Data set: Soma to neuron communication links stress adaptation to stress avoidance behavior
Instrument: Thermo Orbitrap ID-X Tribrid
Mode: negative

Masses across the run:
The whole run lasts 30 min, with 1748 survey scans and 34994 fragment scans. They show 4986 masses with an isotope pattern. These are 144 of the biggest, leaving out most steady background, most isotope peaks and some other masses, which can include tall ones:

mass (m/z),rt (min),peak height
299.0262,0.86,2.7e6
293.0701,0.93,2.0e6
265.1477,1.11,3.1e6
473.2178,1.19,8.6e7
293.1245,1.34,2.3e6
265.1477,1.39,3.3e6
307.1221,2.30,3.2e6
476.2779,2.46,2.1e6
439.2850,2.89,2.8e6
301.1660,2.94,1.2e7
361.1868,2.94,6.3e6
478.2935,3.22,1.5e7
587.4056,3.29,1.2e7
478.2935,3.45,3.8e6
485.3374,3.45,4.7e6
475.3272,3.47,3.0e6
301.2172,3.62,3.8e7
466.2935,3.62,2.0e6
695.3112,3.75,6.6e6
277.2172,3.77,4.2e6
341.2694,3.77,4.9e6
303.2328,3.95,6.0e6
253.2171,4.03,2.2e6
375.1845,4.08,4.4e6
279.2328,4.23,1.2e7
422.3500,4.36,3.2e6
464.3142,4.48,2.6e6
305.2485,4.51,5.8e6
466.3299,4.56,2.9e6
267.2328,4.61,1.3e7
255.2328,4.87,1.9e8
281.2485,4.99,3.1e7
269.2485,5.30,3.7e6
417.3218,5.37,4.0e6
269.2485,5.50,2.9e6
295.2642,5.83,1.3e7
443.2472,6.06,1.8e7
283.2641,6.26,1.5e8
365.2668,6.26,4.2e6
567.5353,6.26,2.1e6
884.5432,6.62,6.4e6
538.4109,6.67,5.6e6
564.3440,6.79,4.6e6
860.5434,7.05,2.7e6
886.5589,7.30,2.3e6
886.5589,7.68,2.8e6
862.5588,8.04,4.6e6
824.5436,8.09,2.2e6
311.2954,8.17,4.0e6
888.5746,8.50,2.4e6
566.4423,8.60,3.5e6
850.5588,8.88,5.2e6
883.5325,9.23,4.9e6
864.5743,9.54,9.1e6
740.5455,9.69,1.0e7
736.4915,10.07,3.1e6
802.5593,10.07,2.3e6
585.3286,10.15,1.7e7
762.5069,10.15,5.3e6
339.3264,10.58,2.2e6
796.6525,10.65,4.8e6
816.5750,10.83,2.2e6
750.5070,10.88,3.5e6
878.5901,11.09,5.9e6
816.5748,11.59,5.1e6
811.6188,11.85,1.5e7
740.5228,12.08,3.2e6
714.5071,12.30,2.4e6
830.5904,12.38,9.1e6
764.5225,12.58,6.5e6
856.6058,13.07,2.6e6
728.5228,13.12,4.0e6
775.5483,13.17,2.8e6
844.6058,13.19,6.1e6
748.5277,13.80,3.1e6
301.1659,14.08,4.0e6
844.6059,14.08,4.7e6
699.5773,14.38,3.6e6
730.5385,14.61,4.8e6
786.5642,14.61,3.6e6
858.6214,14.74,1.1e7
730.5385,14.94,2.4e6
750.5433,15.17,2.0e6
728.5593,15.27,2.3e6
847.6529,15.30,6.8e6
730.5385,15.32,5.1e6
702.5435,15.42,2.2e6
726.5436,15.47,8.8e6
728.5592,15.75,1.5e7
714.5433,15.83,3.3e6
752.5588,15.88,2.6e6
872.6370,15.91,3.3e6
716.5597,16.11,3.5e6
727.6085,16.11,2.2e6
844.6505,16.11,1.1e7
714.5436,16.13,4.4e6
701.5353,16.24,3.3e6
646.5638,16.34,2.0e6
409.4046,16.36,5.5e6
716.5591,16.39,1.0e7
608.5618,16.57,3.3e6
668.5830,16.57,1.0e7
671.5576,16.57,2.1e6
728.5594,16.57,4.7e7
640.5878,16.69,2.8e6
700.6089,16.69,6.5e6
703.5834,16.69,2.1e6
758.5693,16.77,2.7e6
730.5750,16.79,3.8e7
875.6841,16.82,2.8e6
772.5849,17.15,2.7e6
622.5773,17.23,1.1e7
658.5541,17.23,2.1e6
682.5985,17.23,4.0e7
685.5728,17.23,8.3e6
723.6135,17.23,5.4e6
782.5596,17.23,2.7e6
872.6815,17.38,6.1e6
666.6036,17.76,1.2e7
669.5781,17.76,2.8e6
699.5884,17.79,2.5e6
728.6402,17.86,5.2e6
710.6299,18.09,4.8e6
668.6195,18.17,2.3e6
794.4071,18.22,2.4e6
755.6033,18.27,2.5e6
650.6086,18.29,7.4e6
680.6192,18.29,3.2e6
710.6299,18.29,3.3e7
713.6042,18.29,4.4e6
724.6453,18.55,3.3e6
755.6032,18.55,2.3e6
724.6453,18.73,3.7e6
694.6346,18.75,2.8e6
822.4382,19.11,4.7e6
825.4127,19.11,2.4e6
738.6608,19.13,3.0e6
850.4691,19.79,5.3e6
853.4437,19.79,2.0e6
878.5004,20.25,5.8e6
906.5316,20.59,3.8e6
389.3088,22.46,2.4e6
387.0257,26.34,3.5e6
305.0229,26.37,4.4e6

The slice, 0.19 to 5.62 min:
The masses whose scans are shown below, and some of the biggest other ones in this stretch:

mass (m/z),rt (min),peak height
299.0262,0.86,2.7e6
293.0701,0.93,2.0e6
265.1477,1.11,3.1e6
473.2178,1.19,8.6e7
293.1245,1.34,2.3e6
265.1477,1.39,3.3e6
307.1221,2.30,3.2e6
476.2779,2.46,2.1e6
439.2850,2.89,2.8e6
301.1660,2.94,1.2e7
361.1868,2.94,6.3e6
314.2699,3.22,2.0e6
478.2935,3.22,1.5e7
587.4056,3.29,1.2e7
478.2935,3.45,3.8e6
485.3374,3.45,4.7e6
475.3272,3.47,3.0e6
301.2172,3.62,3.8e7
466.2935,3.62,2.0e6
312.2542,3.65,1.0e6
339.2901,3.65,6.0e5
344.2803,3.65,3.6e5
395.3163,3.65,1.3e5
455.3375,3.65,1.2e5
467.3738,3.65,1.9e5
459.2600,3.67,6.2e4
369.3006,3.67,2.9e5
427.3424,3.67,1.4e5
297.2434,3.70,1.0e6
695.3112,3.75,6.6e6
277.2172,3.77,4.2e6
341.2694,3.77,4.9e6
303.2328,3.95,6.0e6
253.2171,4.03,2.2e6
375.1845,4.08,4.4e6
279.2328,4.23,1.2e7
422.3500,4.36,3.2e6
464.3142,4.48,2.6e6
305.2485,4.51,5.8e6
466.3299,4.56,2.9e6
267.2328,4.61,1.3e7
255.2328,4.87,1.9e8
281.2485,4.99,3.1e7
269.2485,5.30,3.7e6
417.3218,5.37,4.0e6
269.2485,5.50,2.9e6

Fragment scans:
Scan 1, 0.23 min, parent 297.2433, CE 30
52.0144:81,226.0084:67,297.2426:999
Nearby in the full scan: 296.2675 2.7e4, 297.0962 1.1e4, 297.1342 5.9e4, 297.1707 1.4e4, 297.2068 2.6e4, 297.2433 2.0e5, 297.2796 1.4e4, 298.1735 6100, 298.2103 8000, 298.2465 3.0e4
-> Composition C18H33O3-; not identified further. A better scan would help confirm this.

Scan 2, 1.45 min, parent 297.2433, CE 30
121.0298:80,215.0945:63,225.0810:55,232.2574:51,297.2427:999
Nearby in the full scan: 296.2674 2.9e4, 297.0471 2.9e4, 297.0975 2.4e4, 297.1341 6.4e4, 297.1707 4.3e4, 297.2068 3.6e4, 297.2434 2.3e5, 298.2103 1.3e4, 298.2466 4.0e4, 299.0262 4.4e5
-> Composition C18H33O3-; not identified further. A better scan would help confirm this.

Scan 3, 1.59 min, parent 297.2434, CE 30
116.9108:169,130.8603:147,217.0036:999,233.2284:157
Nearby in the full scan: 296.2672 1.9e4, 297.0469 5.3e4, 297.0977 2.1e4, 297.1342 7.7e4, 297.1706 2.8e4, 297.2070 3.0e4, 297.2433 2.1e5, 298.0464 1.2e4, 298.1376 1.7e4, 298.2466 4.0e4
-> Tentative composition C18H33O3-. Much of the strong signal is not assigned to this ion. The spectrum may be mixed.

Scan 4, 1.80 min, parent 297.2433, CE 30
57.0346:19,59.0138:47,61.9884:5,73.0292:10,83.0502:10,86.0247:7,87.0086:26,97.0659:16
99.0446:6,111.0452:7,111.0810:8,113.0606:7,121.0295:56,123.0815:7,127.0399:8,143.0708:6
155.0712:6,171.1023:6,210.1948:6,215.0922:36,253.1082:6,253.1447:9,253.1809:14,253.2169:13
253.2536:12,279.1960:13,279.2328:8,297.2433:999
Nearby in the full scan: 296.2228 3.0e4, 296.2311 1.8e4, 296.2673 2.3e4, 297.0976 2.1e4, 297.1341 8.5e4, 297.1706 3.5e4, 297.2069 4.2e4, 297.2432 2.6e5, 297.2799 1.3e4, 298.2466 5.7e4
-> Ion C18H33O3-, likely [M-H]- of C18H34O3; structure open.
Annotated peaks:
  57.0346 C3H5O-
  59.0138 C2H3O2-
  73.0292 C3H5O2-
  83.0502 C5H7O-
  87.0086 C3H3O3-
  97.0659 C6H9O-
  99.0446 C5H7O2-
  111.0452 C6H7O2-
  111.0810 C7H11O-
  113.0606 C6H9O2-
  123.0815 C8H11O-
  127.0399 C6H7O3-
  143.0708 C7H11O3-
  155.0712 C8H11O3-
  171.1023 C9H15O3-
  253.1809 C15H25O3- (loss of C3H8)
  253.2169 C16H29O2- (loss of C2H4O)
  253.2536 C17H33O- (loss of CO2)
  279.2328 C18H31O2- (loss of H2O)
  297.2433 C18H33O3- precursor

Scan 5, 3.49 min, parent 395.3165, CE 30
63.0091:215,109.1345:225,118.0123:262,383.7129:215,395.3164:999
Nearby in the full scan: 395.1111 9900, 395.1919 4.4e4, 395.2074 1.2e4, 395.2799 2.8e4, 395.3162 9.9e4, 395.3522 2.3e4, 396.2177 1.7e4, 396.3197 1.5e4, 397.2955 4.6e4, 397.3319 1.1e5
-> Tentative composition C24H43O4-. A better scan would help confirm this. The spectrum may be mixed.

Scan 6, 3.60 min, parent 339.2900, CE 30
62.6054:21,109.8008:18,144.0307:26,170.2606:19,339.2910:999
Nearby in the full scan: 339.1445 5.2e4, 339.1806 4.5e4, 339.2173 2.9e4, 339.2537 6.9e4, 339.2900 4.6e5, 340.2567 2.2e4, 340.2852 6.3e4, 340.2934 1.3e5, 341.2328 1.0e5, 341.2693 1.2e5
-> Composition C21H39O3-; not identified further. A better scan would help confirm this.

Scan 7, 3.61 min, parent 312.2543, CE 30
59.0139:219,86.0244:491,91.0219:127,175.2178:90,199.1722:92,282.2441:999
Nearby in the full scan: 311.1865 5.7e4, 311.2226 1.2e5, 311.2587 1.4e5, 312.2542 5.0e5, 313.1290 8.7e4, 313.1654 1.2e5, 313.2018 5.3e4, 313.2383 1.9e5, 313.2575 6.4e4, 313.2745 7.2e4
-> Composition C18H34NO3-; not identified further.
Annotated peaks:
  59.0139 C2H3O2-
  86.0244 C3H4NO2-
  282.2441 C17H32NO2- (loss of CH2O)

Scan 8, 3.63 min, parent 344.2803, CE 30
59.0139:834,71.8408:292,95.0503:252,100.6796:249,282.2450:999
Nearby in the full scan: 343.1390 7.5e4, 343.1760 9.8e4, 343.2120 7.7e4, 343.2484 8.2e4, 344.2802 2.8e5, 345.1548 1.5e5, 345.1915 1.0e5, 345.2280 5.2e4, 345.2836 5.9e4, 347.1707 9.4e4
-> Composition C19H38NO4-; not identified further.

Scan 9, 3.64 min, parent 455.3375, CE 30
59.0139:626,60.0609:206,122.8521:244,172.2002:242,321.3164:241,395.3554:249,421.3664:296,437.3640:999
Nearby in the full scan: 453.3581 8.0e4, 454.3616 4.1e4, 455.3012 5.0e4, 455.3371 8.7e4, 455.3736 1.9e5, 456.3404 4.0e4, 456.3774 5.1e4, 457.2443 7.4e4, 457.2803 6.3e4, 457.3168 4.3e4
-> Tentative composition C26H47O6-. Another ion of the same compound would help confirm this. Much of the strong signal is not assigned to this ion. The spectrum may be mixed.

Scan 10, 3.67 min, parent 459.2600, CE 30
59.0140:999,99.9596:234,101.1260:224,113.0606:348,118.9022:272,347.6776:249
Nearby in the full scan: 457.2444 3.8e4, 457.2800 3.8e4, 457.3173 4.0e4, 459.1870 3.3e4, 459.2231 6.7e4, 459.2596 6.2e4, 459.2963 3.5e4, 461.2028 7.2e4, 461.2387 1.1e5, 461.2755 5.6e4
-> Tentative composition C23H39O9-. A better scan would help confirm this. The spectrum may be mixed.
Annotated peaks:
  59.0140 C2H3O2-
  113.0606 C6H9O2-

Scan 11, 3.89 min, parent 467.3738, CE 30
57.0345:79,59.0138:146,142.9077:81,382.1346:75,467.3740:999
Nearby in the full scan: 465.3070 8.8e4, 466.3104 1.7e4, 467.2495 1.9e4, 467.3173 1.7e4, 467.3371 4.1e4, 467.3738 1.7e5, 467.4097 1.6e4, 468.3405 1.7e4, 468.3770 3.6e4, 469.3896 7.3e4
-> Tentative composition C28H51O5-. A better scan would help confirm this.
Annotated peaks:
  57.0345 C3H5O-
  59.0138 C2H3O2-
  467.3740 C28H51O5- precursor

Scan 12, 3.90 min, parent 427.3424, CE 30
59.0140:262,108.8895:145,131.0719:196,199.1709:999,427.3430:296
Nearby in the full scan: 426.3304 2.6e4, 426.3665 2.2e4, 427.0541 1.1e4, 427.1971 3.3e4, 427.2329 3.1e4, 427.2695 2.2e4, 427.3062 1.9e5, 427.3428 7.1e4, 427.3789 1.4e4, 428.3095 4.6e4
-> Composition C25H47O5-; not identified further.
Annotated peaks:
  59.0140 C2H3O2-
  131.0719 C6H11O3-
  199.1709 C12H23O2-
  427.3430 C25H47O5- precursor

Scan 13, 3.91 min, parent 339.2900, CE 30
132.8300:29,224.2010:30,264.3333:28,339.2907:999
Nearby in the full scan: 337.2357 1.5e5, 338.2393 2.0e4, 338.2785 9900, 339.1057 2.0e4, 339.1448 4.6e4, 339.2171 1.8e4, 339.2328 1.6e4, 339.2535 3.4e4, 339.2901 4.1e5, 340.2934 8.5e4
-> Tentative composition C21H39O3-.

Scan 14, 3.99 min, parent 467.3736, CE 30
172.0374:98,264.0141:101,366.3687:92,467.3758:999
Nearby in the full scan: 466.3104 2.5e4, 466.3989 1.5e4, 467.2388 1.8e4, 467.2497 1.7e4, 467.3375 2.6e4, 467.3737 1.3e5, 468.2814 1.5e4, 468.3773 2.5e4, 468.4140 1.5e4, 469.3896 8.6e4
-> Tentative composition C28H51O5-. A better scan would help confirm this.

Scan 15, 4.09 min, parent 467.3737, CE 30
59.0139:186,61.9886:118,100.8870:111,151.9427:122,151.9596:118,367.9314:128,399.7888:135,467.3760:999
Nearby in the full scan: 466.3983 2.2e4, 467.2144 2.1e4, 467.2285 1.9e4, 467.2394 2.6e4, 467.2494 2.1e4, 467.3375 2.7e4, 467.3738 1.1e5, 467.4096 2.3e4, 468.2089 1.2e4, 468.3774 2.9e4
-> Tentative composition C28H51O5-. A better scan would help confirm this. The spectrum may be mixed.

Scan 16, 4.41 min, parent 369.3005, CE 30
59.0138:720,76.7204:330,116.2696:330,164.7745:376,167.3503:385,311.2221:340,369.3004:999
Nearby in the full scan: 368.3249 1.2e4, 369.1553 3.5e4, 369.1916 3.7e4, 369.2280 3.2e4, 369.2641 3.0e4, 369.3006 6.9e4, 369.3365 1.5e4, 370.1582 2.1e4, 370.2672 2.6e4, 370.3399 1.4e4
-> Ion C22H41O4-, likely [M-H]- of C22H42O4; structure open. The spectrum may be mixed.

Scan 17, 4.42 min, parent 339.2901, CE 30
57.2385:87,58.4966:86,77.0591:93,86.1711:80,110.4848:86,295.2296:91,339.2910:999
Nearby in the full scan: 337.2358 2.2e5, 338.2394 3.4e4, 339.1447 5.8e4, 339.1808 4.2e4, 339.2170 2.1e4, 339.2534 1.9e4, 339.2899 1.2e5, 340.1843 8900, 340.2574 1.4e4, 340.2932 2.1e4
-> Tentative composition C21H39O3-. A better scan would help confirm this. The spectrum may be mixed.

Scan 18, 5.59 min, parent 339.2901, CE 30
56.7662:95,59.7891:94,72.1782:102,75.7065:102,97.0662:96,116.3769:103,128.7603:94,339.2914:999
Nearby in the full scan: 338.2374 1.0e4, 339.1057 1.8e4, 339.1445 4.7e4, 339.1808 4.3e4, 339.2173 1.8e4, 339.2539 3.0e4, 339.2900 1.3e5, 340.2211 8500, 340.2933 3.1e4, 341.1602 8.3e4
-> Tentative composition C21H39O3-. A better scan would help confirm this. The spectrum may be mixed.

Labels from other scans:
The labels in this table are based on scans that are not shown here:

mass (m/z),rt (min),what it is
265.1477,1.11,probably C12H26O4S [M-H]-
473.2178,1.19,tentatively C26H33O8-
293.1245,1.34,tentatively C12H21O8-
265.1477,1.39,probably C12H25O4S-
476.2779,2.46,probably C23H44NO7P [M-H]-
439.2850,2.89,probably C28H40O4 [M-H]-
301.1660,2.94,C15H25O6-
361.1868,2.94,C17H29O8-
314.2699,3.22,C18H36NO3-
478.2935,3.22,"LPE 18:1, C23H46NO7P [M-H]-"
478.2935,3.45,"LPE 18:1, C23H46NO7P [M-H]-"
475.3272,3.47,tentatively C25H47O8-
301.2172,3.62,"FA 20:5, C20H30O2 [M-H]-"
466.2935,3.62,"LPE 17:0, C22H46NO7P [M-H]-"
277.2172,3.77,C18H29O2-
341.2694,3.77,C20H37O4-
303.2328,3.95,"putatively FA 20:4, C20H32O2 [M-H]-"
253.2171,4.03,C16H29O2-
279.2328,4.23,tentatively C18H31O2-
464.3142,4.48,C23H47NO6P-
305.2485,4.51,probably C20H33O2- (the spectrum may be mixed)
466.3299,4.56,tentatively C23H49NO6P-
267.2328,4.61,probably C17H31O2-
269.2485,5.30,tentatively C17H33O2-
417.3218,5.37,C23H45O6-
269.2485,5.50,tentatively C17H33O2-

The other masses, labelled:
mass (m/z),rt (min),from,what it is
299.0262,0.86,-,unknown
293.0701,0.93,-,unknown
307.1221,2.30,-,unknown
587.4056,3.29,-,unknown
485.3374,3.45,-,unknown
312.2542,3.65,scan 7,C18H34NO3-
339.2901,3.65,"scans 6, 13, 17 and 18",probably C21H39O3-
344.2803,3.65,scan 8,probably C19H38NO4-
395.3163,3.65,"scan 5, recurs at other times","tentatively C24H43O4- (the spectrum may be mixed) (perhaps background, or a peak's tail)"
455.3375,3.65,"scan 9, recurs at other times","tentatively C26H47O6- (the spectrum may be mixed) (perhaps background, or a peak's tail)"
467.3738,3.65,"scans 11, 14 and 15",tentatively C28H51O5-
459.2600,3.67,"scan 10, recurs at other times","tentatively C23H39O9- (the spectrum may be mixed) (perhaps background, or a peak's tail)"
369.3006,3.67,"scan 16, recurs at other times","probably C22H42O4 [M-H]- (the spectrum may be mixed) (perhaps background, or a peak's tail)"
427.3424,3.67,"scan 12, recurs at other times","C25H47O5- (perhaps background, or a peak's tail)"
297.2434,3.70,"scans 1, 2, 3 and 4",probably C18H34O3 [M-H]-
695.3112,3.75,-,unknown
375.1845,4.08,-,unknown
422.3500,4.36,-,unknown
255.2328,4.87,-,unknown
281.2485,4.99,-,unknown